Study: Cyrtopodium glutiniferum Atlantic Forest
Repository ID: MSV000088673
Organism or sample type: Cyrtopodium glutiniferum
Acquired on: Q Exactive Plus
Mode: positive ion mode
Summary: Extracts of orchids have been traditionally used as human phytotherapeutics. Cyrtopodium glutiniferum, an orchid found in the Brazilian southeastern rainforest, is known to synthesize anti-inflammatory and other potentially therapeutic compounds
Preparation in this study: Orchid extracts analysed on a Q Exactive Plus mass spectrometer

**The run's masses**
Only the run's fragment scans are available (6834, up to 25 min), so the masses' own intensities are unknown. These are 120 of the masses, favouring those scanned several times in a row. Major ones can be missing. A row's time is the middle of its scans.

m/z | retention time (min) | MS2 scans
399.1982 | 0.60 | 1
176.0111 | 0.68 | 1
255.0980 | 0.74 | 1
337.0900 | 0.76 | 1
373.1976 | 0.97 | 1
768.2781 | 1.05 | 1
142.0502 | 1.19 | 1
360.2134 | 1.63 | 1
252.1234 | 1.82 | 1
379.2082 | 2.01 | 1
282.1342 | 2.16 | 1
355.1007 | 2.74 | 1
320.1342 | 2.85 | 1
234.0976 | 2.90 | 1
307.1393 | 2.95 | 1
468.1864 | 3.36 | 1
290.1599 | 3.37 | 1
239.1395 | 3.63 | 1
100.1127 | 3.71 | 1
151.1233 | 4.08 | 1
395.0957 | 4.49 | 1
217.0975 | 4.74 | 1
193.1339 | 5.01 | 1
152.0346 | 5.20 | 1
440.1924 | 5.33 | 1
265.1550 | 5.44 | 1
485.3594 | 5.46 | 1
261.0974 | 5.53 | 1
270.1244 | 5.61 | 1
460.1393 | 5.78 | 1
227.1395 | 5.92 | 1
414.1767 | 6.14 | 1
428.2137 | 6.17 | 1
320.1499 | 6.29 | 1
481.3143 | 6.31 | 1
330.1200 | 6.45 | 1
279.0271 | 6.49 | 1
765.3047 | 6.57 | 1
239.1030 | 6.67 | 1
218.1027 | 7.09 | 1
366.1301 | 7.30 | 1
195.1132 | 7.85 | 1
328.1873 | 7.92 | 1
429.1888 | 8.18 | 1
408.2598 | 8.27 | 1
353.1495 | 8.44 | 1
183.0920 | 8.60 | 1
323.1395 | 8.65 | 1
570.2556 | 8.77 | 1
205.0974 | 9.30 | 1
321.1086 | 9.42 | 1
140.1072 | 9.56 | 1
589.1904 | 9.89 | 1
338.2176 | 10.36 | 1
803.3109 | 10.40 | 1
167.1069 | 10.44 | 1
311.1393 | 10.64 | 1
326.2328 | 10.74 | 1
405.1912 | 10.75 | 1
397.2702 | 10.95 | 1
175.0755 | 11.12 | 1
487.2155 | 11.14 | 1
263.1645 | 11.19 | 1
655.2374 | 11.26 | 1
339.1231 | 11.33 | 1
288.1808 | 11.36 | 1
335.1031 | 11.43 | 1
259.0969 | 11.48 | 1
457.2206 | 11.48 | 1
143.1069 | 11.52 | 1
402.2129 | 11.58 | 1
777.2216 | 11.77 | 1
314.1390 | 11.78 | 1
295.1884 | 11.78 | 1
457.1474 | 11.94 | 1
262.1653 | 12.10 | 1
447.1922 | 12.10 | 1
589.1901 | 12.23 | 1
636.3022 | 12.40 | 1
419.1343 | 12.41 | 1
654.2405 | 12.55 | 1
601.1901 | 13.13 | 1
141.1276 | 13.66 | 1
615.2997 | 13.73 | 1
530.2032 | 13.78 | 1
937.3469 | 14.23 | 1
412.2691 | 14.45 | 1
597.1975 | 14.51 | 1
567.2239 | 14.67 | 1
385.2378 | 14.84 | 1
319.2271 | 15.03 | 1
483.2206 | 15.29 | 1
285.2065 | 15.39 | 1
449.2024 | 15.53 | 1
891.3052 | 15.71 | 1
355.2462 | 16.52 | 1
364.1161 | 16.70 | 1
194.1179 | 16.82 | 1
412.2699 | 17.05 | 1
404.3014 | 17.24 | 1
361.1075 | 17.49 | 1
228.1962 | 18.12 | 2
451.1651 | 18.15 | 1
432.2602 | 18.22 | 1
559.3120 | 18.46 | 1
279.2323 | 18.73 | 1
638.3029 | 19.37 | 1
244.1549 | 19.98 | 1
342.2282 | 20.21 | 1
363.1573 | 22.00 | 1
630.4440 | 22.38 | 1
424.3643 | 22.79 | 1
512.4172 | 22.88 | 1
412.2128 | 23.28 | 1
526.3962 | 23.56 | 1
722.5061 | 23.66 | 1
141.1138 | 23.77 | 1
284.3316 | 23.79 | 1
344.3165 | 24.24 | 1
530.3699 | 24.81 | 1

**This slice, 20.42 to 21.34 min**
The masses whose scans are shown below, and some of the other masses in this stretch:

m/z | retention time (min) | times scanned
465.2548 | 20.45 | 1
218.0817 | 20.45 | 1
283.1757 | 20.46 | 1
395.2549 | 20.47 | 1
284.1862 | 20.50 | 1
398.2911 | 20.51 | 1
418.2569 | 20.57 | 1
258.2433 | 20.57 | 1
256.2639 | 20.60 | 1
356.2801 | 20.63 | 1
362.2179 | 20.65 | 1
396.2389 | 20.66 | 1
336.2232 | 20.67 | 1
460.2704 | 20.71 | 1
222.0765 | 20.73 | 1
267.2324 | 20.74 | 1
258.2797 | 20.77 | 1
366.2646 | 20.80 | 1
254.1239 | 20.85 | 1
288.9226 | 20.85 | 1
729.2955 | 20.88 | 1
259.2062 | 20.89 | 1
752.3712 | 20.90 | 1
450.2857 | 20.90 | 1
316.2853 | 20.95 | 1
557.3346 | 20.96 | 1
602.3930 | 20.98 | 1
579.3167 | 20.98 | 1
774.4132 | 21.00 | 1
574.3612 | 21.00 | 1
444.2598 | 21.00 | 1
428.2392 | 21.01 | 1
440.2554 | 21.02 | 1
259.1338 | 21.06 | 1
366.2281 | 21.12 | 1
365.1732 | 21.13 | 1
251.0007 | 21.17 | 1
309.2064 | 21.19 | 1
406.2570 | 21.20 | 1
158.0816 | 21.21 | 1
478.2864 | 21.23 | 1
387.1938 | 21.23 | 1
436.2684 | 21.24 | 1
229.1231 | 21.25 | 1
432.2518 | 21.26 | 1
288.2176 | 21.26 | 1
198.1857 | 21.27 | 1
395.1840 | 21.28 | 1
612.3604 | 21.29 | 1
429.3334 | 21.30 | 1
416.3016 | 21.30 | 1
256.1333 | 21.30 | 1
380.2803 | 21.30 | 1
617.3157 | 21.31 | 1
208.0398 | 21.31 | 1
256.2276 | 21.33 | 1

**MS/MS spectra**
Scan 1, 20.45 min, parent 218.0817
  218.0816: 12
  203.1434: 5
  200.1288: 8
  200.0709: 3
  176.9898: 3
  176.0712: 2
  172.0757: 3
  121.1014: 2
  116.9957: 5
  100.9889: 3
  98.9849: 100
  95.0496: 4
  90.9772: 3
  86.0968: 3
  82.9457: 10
The ion is C12H12NO3+. Another ion of the same compound would help confirm this. Some main peaks are unassigned, so the spectrum may be mixed.

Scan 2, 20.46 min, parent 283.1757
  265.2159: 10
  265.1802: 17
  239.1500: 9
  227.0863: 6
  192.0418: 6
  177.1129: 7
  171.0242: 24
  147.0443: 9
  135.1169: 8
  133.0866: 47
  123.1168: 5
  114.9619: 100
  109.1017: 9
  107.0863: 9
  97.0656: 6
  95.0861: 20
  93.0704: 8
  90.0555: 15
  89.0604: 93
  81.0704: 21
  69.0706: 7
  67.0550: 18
Best ion formula, uncertain: C12H27O7+. Likely class: Organooxygen compounds.
Assigned peaks: 239.1500 = C10H23O6+ loss of C2H4O; 177.1129 = C8H17O4+ loss of C4H10O3; 135.1169 = C10H15+; 133.0866 = C6H13O3+ loss of C6H14O4; 123.1168 = C9H15+; 109.1017 = C8H13+; 107.0863 = C8H11+; 97.0656 = C6H9O+; 95.0861 = C7H11+; 93.0704 = C7H9+; 89.0604 = C4H9O2+ loss of C8H18O5; 81.0704 = C6H9+; 69.0706 = C5H9+; 67.0550 = C5H7+

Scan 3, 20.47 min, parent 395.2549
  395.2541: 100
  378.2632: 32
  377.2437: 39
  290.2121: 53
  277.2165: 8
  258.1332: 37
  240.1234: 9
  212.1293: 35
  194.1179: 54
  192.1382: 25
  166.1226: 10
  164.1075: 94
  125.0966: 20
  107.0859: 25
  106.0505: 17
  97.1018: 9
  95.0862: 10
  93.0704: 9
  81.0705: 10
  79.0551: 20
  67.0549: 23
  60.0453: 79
Ion C21H35N2O5+, likely [M+H]+ of C21H34N2O5; structure open. Likely class: Carboxylic acids and derivatives.
Assigned peaks: 395.2541 = precursor; 290.2121 = C18H28NO2+ loss of C3H7NO3; 240.1234 = C12H18NO4+ loss of C9H17NO; 212.1293 = C11H18NO3+ loss of C10H17NO2; 194.1179 = C11H16NO2+; 166.1226 = C10H16NO+; 164.1075 = C10H14NO+; 125.0966 = C8H13O+; 107.0859 = C8H11+; 106.0505 = C3H8NO3+; 97.1018 = C7H13+; 95.0862 = C7H11+; 93.0704 = C7H9+; 81.0705 = C6H9+; 79.0551 = C6H7+; 67.0549 = C5H7+; 60.0453 = C2H6NO+

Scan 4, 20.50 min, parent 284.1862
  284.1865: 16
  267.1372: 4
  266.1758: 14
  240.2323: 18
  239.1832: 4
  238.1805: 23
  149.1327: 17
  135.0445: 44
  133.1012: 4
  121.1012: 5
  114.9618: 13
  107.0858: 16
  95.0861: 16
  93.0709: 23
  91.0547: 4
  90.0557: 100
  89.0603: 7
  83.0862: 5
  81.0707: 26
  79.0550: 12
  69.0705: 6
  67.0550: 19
The ion is C15H26NO4+. Likely class: Carboxylic acids and derivatives.
Assigned peaks: 284.1865 = precursor; 266.1758 = C15H24NO3+ loss of H2O; 238.1805 = C14H24NO2+ loss of CH2O2; 149.1327 = C11H17+ loss of C4H9NO4; 135.0445 = C8H7O2+; 133.1012 = C10H13+ loss of C5H13NO4; 121.1012 = C9H13+ loss of C6H13NO4; 107.0858 = C8H11+ loss of C7H15NO4; 95.0861 = C7H11+ loss of C8H15NO4; 93.0709 = C7H9+ loss of C8H17NO4; 91.0547 = C7H7+ loss of C8H19NO4; 90.0557 = C3H8NO2+ loss of C12H18O2; 83.0862 = C6H11+; 81.0707 = C6H9+; 79.0550 = C6H7+; 69.0705 = C5H9+; 67.0550 = C5H7+

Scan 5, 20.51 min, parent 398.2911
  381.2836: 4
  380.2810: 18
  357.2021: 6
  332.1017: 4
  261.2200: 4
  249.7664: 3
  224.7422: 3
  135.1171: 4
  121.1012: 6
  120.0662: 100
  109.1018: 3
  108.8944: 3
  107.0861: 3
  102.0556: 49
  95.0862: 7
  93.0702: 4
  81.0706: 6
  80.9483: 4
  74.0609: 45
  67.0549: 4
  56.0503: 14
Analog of FA 18:1 amide of homoserine; mass difference +13.9793, +O -H2. Ion C22H40NO5+, neutral C22H39NO5. Reads as CH2 oxidized to a carbonyl. The scaffold is a hypothesis.
Assigned peaks: 380.2810 = C22H38NO4+ loss of H2O; 135.1171 = C10H15+; 121.1012 = C9H13+; 120.0662 = C4H10NO3+; 109.1018 = C8H13+; 107.0861 = C8H11+; 102.0556 = C4H8NO2+; 95.0862 = C7H11+; 93.0702 = C7H9+; 81.0706 = C6H9+; 74.0609 = C3H8NO+; 67.0549 = C5H7+; 56.0503 = C3H6N+

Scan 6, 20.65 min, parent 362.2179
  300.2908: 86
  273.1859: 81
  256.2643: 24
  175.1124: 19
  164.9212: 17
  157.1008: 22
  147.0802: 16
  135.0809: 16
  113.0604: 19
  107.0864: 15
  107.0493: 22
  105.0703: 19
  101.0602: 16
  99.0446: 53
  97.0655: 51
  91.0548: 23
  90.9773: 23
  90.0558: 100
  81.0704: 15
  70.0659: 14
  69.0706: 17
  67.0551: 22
Best ion formula, uncertain: C17H32NO7+. This spectrum alone may not be enough to confirm it.
Assigned peaks: 175.1124 = C12H15O+; 135.0809 = C9H11O+; 113.0604 = C6H9O2+; 107.0864 = C8H11+; 107.0493 = C7H7O+; 105.0703 = C8H9+; 101.0602 = C5H9O2+; 99.0446 = C5H7O2+; 97.0655 = C6H9O+; 91.0548 = C7H7+; 81.0704 = C6H9+; 69.0706 = C5H9+; 67.0551 = C5H7+

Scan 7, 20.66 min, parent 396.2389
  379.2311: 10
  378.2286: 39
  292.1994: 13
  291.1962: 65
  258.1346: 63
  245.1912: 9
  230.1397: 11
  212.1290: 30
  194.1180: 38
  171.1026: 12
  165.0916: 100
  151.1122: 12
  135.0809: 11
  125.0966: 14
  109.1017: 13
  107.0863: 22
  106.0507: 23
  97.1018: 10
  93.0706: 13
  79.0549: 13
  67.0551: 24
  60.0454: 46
The ion is C21H34NO6+.
Assigned peaks: 378.2286 = C21H32NO5+ loss of H2O; 291.1962 = C18H27O3+ loss of C3H7NO3; 258.1346 = C12H20NO5+ loss of C9H14O; 245.1912 = C17H25O+ loss of C4H9NO5; 230.1397 = C11H20NO4+ loss of C10H14O2; 212.1290 = C11H18NO3+ loss of C10H16O3; 194.1180 = C11H16NO2+; 171.1026 = C9H15O3+; 165.0916 = C10H13O2+; 151.1122 = C10H15O+; 135.0809 = C9H11O+; 125.0966 = C8H13O+; 109.1017 = C8H13+; 107.0863 = C8H11+; 106.0507 = C3H8NO3+; 97.1018 = C7H13+; 93.0706 = C7H9+; 79.0549 = C6H7+; 67.0551 = C5H7+; 60.0454 = C2H6NO+

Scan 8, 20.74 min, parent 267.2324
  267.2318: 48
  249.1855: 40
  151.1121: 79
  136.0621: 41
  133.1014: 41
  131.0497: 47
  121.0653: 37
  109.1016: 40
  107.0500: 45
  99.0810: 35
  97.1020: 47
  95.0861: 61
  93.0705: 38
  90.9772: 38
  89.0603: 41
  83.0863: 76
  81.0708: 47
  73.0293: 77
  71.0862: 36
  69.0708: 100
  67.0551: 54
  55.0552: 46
Ion C17H31O2+, likely [M+H]+ of C17H30O2; structure open.
Assigned peaks: 267.2318 = precursor; 151.1121 = C10H15O+ loss of C7H16O; 133.1014 = C10H13+; 121.0653 = C8H9O+; 109.1016 = C8H13+ loss of C9H18O2; 107.0500 = C7H7O+; 99.0810 = C6H11O+ loss of C11H20O; 97.1020 = C7H13+ loss of C10H18O2; 95.0861 = C7H11+ loss of C10H20O2; 93.0705 = C7H9+ loss of C10H22O2; 83.0863 = C6H11+ loss of C11H20O2; 81.0708 = C6H9+ loss of C11H22O2; 73.0293 = C3H5O2+ loss of C14H26; 71.0862 = C5H11+ loss of C12H20O2; 69.0708 = C5H9+ loss of C12H22O2; 67.0551 = C5H7+; 55.0552 = C4H7+

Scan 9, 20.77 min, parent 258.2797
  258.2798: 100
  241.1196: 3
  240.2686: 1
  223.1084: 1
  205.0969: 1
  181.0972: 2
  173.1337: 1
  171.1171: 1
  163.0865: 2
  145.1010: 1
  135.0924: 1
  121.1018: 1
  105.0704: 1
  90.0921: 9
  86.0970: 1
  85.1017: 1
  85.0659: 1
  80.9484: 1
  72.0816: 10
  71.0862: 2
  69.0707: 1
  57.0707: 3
The ion is C16H36NO+. Likely class: Organonitrogen compounds.
Assigned peaks: 258.2798 = precursor; 90.0921 = C4H12NO+ loss of C12H24; 86.0970 = C5H12N+ loss of C11H24O; 85.1017 = C6H13+ loss of C10H23NO; 85.0659 = C5H9O+; 72.0816 = C4H10N+ loss of C12H26O; 71.0862 = C5H11+ loss of C11H25NO; 69.0707 = C5H9+; 57.0707 = C4H9+

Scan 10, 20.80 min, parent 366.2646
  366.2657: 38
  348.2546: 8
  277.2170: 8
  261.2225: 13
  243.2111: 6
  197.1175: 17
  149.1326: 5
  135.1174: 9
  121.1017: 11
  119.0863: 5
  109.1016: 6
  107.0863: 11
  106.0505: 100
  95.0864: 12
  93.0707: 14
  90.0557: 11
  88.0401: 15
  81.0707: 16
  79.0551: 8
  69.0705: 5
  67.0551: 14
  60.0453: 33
Ion C21H36NO4+, likely [M+H]+ of C21H35NO4; structure open. Likely class: Carboxylic acids and derivatives.
Assigned peaks: 366.2657 = precursor; 348.2546 = C21H34NO3+ loss of H2O; 277.2170 = C18H29O2+ loss of C3H7NO2; 261.2225 = C18H29O+ loss of C3H7NO3; 243.2111 = C18H27+ loss of C3H9NO4; 197.1175 = C11H17O3+ loss of C10H19NO; 149.1326 = C11H17+; 135.1174 = C10H15+; 121.1017 = C9H13+; 119.0863 = C9H11+; 109.1016 = C8H13+; 107.0863 = C8H11+; 106.0505 = C3H8NO3+; 95.0864 = C7H11+; 93.0707 = C7H9+; 90.0557 = C3H8NO2+; 88.0401 = C3H6NO2+; 81.0707 = C6H9+; 79.0551 = C6H7+; 69.0705 = C5H9+; 67.0551 = C5H7+; 60.0453 = C2H6NO+

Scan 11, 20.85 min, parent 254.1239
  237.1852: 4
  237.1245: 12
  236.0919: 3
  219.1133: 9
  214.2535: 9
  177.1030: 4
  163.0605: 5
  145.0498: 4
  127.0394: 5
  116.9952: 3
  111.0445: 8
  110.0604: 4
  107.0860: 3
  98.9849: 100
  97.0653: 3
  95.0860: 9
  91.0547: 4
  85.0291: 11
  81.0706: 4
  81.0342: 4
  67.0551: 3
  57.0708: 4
No confident formula. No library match.

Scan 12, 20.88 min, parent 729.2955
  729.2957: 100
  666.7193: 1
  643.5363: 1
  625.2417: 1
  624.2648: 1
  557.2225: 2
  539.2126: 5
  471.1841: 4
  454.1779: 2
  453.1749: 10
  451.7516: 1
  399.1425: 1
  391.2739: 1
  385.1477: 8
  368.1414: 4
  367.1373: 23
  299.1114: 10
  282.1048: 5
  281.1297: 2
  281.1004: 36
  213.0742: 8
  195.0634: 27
Ion C32H50NaO17+, likely [M+Na]+ of C32H50O17; structure open. Likely class: Carboxylic acids and derivatives.
Assigned peaks: 729.2957 = precursor; 557.2225 = C24H38NaO13+ loss of C8H12O4; 539.2126 = C24H36NaO12+ loss of C8H14O5; 453.1749 = C20H30NaO10+; 385.1477 = C16H26NaO9+; 367.1373 = C16H24NaO8+; 299.1114 = C12H20NaO7+; 281.1004 = C12H18NaO6+; 213.0742 = C8H14NaO5+; 195.0634 = C8H12NaO4+
Candidates for C32H50O17 [M+Na]+, with the chance of each: 0.23 CC(O)CC(=O)OC(C)CC(=O)OC(C)CC(=O)OC(C)CC(=O)OC(C)CC(=O)OC(C)CC(=O)OC(C)CC(=O)OC(C)CC(=O)O (in silico); 0.77 none of these

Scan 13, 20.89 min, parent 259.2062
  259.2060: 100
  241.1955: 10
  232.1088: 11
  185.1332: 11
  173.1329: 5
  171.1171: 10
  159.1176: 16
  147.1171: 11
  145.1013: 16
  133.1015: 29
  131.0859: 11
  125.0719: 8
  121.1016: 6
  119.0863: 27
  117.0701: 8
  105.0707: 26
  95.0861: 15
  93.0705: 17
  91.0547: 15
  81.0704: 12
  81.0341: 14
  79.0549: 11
The ion is C18H27O+.
Assigned peaks: 259.2060 = precursor; 241.1955 = C18H25+ loss of H2O; 185.1332 = C14H17+ loss of C4H10O; 173.1329 = C13H17+ loss of C5H10O; 171.1171 = C13H15+ loss of C5H12O; 159.1176 = C12H15+ loss of C6H12O; 147.1171 = C11H15+ loss of C7H12O; 145.1013 = C11H13+ loss of C7H14O; 133.1015 = C10H13+ loss of C8H14O; 131.0859 = C10H11+ loss of C8H16O; 121.1016 = C9H13+ loss of C9H14O; 119.0863 = C9H11+ loss of C9H16O; 117.0701 = C9H9+ loss of C9H18O; 105.0707 = C8H9+ loss of C10H18O; 95.0861 = C7H11+ loss of C11H16O; 93.0705 = C7H9+ loss of C11H18O; 91.0547 = C7H7+ loss of C11H20O; 81.0704 = C6H9+ loss of C12H18O; 81.0341 = C5H5O+ loss of C13H22; 79.0549 = C6H7+ loss of C12H20O

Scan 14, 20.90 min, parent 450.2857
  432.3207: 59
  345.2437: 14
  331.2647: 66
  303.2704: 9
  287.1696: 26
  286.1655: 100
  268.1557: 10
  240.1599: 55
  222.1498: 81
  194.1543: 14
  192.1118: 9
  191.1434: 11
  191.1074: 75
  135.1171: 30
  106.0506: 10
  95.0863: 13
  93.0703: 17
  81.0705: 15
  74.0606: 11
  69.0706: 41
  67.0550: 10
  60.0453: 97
Ion C25H40NO6+, likely [M+H]+ of C25H39NO6; structure open.
Assigned peaks: 345.2437 = C22H33O3+ loss of C3H7NO3; 331.2647 = C22H35O2+ loss of C3H5NO4; 303.2704 = C21H35O+ loss of C4H5NO5; 286.1655 = C14H24NO5+ loss of C11H16O; 268.1557 = C14H22NO4+ loss of C11H18O2; 240.1599 = C13H22NO3+; 222.1498 = C13H20NO2+; 194.1543 = C12H20NO+; 191.1434 = C13H19O+; 191.1074 = C12H15O2+; 135.1171 = C10H15+; 106.0506 = C3H8NO3+; 95.0863 = C7H11+; 93.0703 = C7H9+; 81.0705 = C6H9+; 74.0606 = C3H8NO+; 69.0706 = C5H9+; 67.0550 = C5H7+; 60.0453 = C2H6NO+

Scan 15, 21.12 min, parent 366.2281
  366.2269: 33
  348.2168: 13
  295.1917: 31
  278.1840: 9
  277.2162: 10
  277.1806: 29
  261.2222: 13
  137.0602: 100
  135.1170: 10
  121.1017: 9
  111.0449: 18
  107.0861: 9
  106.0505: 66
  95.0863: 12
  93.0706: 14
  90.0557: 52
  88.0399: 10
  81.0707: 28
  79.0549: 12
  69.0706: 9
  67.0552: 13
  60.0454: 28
The ion is C20H32NO5+.
Assigned peaks: 366.2269 = precursor; 295.1917 = C17H27O4+ loss of C3H5NO; 277.1806 = C17H25O3+ loss of C3H7NO2; 261.2222 = C18H29O+ loss of C2H3NO4; 137.0602 = C8H9O2+; 135.1170 = C10H15+; 121.1017 = C9H13+; 111.0449 = C6H7O2+; 107.0861 = C8H11+; 106.0505 = C3H8NO3+; 95.0863 = C7H11+; 93.0706 = C7H9+; 90.0557 = C3H8NO2+; 88.0399 = C3H6NO2+; 81.0707 = C6H9+; 79.0549 = C6H7+; 69.0706 = C5H9+; 67.0552 = C5H7+; 60.0454 = C2H6NO+

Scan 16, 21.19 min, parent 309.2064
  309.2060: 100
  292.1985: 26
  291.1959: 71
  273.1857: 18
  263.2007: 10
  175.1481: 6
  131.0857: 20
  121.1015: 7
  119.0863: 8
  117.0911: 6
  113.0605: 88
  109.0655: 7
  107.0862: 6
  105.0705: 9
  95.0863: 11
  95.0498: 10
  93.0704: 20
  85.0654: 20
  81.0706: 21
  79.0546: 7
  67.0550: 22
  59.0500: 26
The ion is C18H29O4+.
Assigned peaks: 309.2060 = precursor; 273.1857 = C18H25O2+ loss of 2 H2O; 175.1481 = C13H19+ loss of C5H10O4; 131.0857 = C10H11+ loss of C8H18O4; 121.1015 = C9H13+ loss of C9H16O4; 119.0863 = C9H11+ loss of C9H18O4; 117.0911 = C6H13O2+ loss of C12H16O2; 113.0605 = C6H9O2+ loss of C12H20O2; 109.0655 = C7H9O+; 107.0862 = C8H11+; 105.0705 = C8H9+; 95.0863 = C7H11+; 95.0498 = C6H7O+; 93.0704 = C7H9+; 85.0654 = C5H9O+; 81.0706 = C6H9+; 79.0546 = C6H7+; 67.0550 = C5H7+; 59.0500 = C3H7O+

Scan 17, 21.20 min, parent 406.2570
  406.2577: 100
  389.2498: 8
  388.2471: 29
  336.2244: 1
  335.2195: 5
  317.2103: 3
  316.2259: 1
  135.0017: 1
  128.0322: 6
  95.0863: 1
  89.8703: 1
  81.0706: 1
Ion C21H37NNaO5+, likely [M+Na]+ of C21H37NO5; structure open.
Assigned peaks: 406.2577 = precursor; 388.2471 = C21H35NNaO4+ loss of H2O; 317.2103 = C18H30NaO3+ loss of C3H7NO2; 128.0322 = C3H7NNaO3+

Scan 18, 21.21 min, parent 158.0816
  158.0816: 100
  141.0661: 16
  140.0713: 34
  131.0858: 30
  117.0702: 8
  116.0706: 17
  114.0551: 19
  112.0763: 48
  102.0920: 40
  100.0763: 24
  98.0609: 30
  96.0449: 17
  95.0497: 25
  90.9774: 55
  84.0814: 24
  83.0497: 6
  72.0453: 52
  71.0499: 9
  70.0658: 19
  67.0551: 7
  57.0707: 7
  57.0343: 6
Ion C7H12NO3+, likely [M+H]+ of C7H11NO3; structure open.
Assigned peaks: 158.0816 = precursor; 140.0713 = C7H10NO2+ loss of H2O; 116.0706 = C5H10NO2+ loss of C2H2O; 114.0551 = C5H8NO2+ loss of C2H4O; 112.0763 = C6H10NO+ loss of CH2O2; 102.0920 = C5H12NO+ loss of C2O2; 100.0763 = C5H10NO+ loss of C2H2O2; 98.0609 = C5H8NO+ loss of C2H4O2; 96.0449 = C5H6NO+ loss of C2H6O2; 95.0497 = C6H7O+ loss of CH5NO2; 84.0814 = C5H10N+ loss of C2H2O3; 83.0497 = C5H7O+ loss of C2H5NO2; 72.0453 = C3H6NO+ loss of C4H6O2; 71.0499 = C4H7O+ loss of C3H5NO2; 70.0658 = C4H8N+ loss of C3H4O3; 67.0551 = C5H7+ loss of C2H5NO3; 57.0707 = C4H9+ loss of C3H3NO3; 57.0343 = C3H5O+ loss of C4H7NO2

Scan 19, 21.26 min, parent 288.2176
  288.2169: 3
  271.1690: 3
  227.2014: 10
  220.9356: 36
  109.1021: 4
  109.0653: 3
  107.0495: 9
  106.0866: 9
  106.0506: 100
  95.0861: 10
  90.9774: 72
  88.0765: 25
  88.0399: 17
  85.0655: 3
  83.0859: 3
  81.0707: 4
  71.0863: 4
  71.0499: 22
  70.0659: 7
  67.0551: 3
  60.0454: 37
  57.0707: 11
The ion is C15H30NO4+. Likely class: Carboxylic acids and derivatives.
Assigned peaks: 288.2169 = precursor; 227.2014 = C14H27O2+ loss of CH3NO2; 107.0495 = C7H7O+; 106.0866 = C4H12NO2+ loss of C11H18O2; 106.0506 = C3H8NO3+ loss of C12H22O; 95.0861 = C7H11+ loss of C8H19NO4; 88.0765 = C4H10NO+; 88.0399 = C3H6NO2+; 71.0499 = C4H7O+; 70.0659 = C4H8N+; 60.0454 = C2H6NO+; 57.0707 = C4H9+

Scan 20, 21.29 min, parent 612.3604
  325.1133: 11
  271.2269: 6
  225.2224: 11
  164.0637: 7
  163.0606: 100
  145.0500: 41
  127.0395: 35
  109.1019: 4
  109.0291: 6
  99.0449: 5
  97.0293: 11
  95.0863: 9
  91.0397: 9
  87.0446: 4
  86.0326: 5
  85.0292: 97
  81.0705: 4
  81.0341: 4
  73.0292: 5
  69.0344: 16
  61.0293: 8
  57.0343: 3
Ion C28H54NO13+, likely [M+NH4]+ of C28H50O13; structure open. Likely class: Fatty Acyls.
Assigned peaks: 225.2224 = C15H29O+; 163.0606 = C6H11O5+; 145.0500 = C6H9O4+; 127.0395 = C6H7O3+; 109.1019 = C8H13+; 109.0291 = C6H5O2+; 99.0449 = C5H7O2+; 97.0293 = C5H5O2+; 95.0863 = C7H11+; 91.0397 = C3H7O3+; 85.0292 = C4H5O2+; 73.0292 = C3H5O2+; 69.0344 = C4H5O+; 61.0293 = C2H5O2+

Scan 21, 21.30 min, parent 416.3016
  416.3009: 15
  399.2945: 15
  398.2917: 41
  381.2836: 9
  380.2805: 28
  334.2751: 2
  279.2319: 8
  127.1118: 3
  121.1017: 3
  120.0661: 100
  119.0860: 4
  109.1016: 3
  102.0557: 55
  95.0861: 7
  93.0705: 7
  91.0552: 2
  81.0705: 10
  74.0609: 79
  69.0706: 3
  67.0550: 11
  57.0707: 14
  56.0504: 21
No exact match. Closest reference: 3-hydroxytetradecanoyl homoserine, CCCCCCCCCCCC(O)CC(=O)NC(CCO)C(=O)O ([M+H]+ 346.2588), shifted by +70.0419 (+C4H6O). So [M+H]+ of C22H41NO6. The link is tentative.
Assigned peaks: 416.3009 = precursor; 398.2917 = C22H40NO5+ loss of H2O; 380.2805 = C22H38NO4+ loss of 2 H2O; 334.2751 = C21H36NO2+; 127.1118 = C8H15O+; 121.1017 = C9H13+; 120.0661 = C4H10NO3+; 109.1016 = C8H13+; 102.0557 = C4H8NO2+; 95.0861 = C7H11+; 93.0705 = C7H9+; 81.0705 = C6H9+; 74.0609 = C3H8NO+; 69.0706 = C5H9+; 67.0550 = C5H7+; 57.0707 = C4H9+; 56.0504 = C3H6N+

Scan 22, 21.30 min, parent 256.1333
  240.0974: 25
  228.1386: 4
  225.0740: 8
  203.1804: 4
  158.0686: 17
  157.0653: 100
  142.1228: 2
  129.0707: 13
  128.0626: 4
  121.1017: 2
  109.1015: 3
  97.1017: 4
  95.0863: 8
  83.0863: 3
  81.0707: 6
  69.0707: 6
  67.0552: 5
The ion is C16H18NO2+.
Assigned peaks: 228.1386 = C15H18NO+ loss of CO; 157.0653 = C11H9O+ loss of C5H9NO; 129.0707 = C10H9+ loss of C6H9NO2; 95.0863 = C7H11+ loss of C9H7NO2; 81.0707 = C6H9+ loss of C10H9NO2; 69.0707 = C5H9+ loss of C11H9NO2; 67.0552 = C5H7+ loss of C11H11NO2

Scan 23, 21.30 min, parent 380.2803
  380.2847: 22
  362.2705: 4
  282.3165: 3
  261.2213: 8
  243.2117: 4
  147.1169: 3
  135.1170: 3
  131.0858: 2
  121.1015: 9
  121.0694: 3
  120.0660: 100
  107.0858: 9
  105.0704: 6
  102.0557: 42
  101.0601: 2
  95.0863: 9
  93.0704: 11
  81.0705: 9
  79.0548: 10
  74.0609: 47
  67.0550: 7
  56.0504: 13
Elutes with scan 21, and together they fit one molecule, C22H41NO6, as [M+H]+ there and [M+H-2H2O]+ here. The ion is then C22H38NO4+.
Assigned peaks: 380.2847 = precursor; 121.1015 = C9H13+; 120.0660 = C4H10NO3+; 107.0858 = C8H11+; 105.0704 = C8H9+; 102.0557 = C4H8NO2+; 95.0863 = C7H11+; 93.0704 = C7H9+; 81.0705 = C6H9+; 79.0548 = C6H7+; 74.0609 = C3H8NO+; 67.0550 = C5H7+; 56.0504 = C3H6N+

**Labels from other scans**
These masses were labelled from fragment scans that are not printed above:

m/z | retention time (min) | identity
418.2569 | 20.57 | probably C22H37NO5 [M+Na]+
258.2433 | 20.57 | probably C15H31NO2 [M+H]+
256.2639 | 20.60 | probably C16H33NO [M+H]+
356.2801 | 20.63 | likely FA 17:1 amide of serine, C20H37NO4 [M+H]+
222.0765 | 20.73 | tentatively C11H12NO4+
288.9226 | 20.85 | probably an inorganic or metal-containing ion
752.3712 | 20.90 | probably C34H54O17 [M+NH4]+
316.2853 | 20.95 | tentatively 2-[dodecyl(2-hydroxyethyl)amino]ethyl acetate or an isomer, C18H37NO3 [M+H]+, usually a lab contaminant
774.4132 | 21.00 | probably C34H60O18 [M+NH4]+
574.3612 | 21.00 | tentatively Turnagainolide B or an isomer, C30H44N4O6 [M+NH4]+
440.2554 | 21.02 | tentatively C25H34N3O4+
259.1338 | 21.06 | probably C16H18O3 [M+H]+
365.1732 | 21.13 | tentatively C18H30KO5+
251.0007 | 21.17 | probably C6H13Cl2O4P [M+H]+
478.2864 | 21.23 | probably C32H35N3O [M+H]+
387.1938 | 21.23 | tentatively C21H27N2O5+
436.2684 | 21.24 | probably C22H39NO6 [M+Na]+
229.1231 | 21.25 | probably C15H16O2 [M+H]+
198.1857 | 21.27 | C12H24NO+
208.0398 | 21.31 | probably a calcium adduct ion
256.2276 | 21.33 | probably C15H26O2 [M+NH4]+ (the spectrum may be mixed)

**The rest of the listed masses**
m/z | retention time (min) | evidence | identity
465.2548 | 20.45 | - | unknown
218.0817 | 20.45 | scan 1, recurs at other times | probably C12H12NO3+ (the spectrum may be mixed) (perhaps background, or a peak's tail)
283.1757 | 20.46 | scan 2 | tentatively C12H27O7+
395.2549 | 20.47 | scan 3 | probably C21H34N2O5 [M+H]+
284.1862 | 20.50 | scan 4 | C15H26NO4+
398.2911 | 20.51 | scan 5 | C22H40NO5+
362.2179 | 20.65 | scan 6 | tentatively C17H32NO7+
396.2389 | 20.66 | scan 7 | C21H34NO6+
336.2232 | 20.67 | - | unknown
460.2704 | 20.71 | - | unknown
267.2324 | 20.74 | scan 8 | probably C17H30O2 [M+H]+
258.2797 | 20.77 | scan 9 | C16H36NO+
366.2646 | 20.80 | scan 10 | probably C21H35NO4 [M+H]+
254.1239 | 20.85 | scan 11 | unknown
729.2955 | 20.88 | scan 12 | probably C32H50O17 [M+Na]+
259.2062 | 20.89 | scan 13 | C18H27O+
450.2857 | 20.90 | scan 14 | probably C25H39NO6 [M+H]+
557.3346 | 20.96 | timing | probably [M+H]+ of the molecule that gives 574.3612 (tentatively Turnagainolide B or an isomer)
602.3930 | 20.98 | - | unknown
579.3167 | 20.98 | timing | probably [M+Na]+ of the molecule that gives 574.3612 (tentatively Turnagainolide B or an isomer)
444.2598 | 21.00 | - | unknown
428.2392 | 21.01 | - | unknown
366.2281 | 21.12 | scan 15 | C20H32NO5+
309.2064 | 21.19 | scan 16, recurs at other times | C18H29O4+ (perhaps background, or a peak's tail)
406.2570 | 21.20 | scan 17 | probably C21H37NO5 [M+Na]+
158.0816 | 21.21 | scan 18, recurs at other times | probably C7H11NO3 [M+H]+ (perhaps background, or a peak's tail)
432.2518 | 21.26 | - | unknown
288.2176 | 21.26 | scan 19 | C15H30NO4+
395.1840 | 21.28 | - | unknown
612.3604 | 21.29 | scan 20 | probably C28H50O13 [M+NH4]+
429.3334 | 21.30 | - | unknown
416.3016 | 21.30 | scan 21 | probably C22H41NO6 [M+H]+
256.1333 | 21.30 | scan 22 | C16H18NO2+
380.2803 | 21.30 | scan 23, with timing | probably [M+H-2H2O]+ of the molecule that gives 416.3016 (C22H41NO6)
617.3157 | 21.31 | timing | probably [M+Na]+ of the molecule that gives 612.3604 (C28H50O13)

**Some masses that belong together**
- At 21.00 min, 3 masses probably come from one molecule, tentatively Turnagainolide B or an isomer (C30H44N4O6): 574.3612 [M+NH4]+, 557.3346 [M+H]+ and 579.3167 [M+Na]+.
- At 21.29 min, 2 masses probably come from one molecule, C28H50O13: 612.3604 [M+NH4]+ and 617.3157 [M+Na]+.
- At 21.30 min, 2 masses probably come from one molecule, C22H41NO6: 416.3016 [M+H]+ and 380.2803 [M+H-2H2O]+.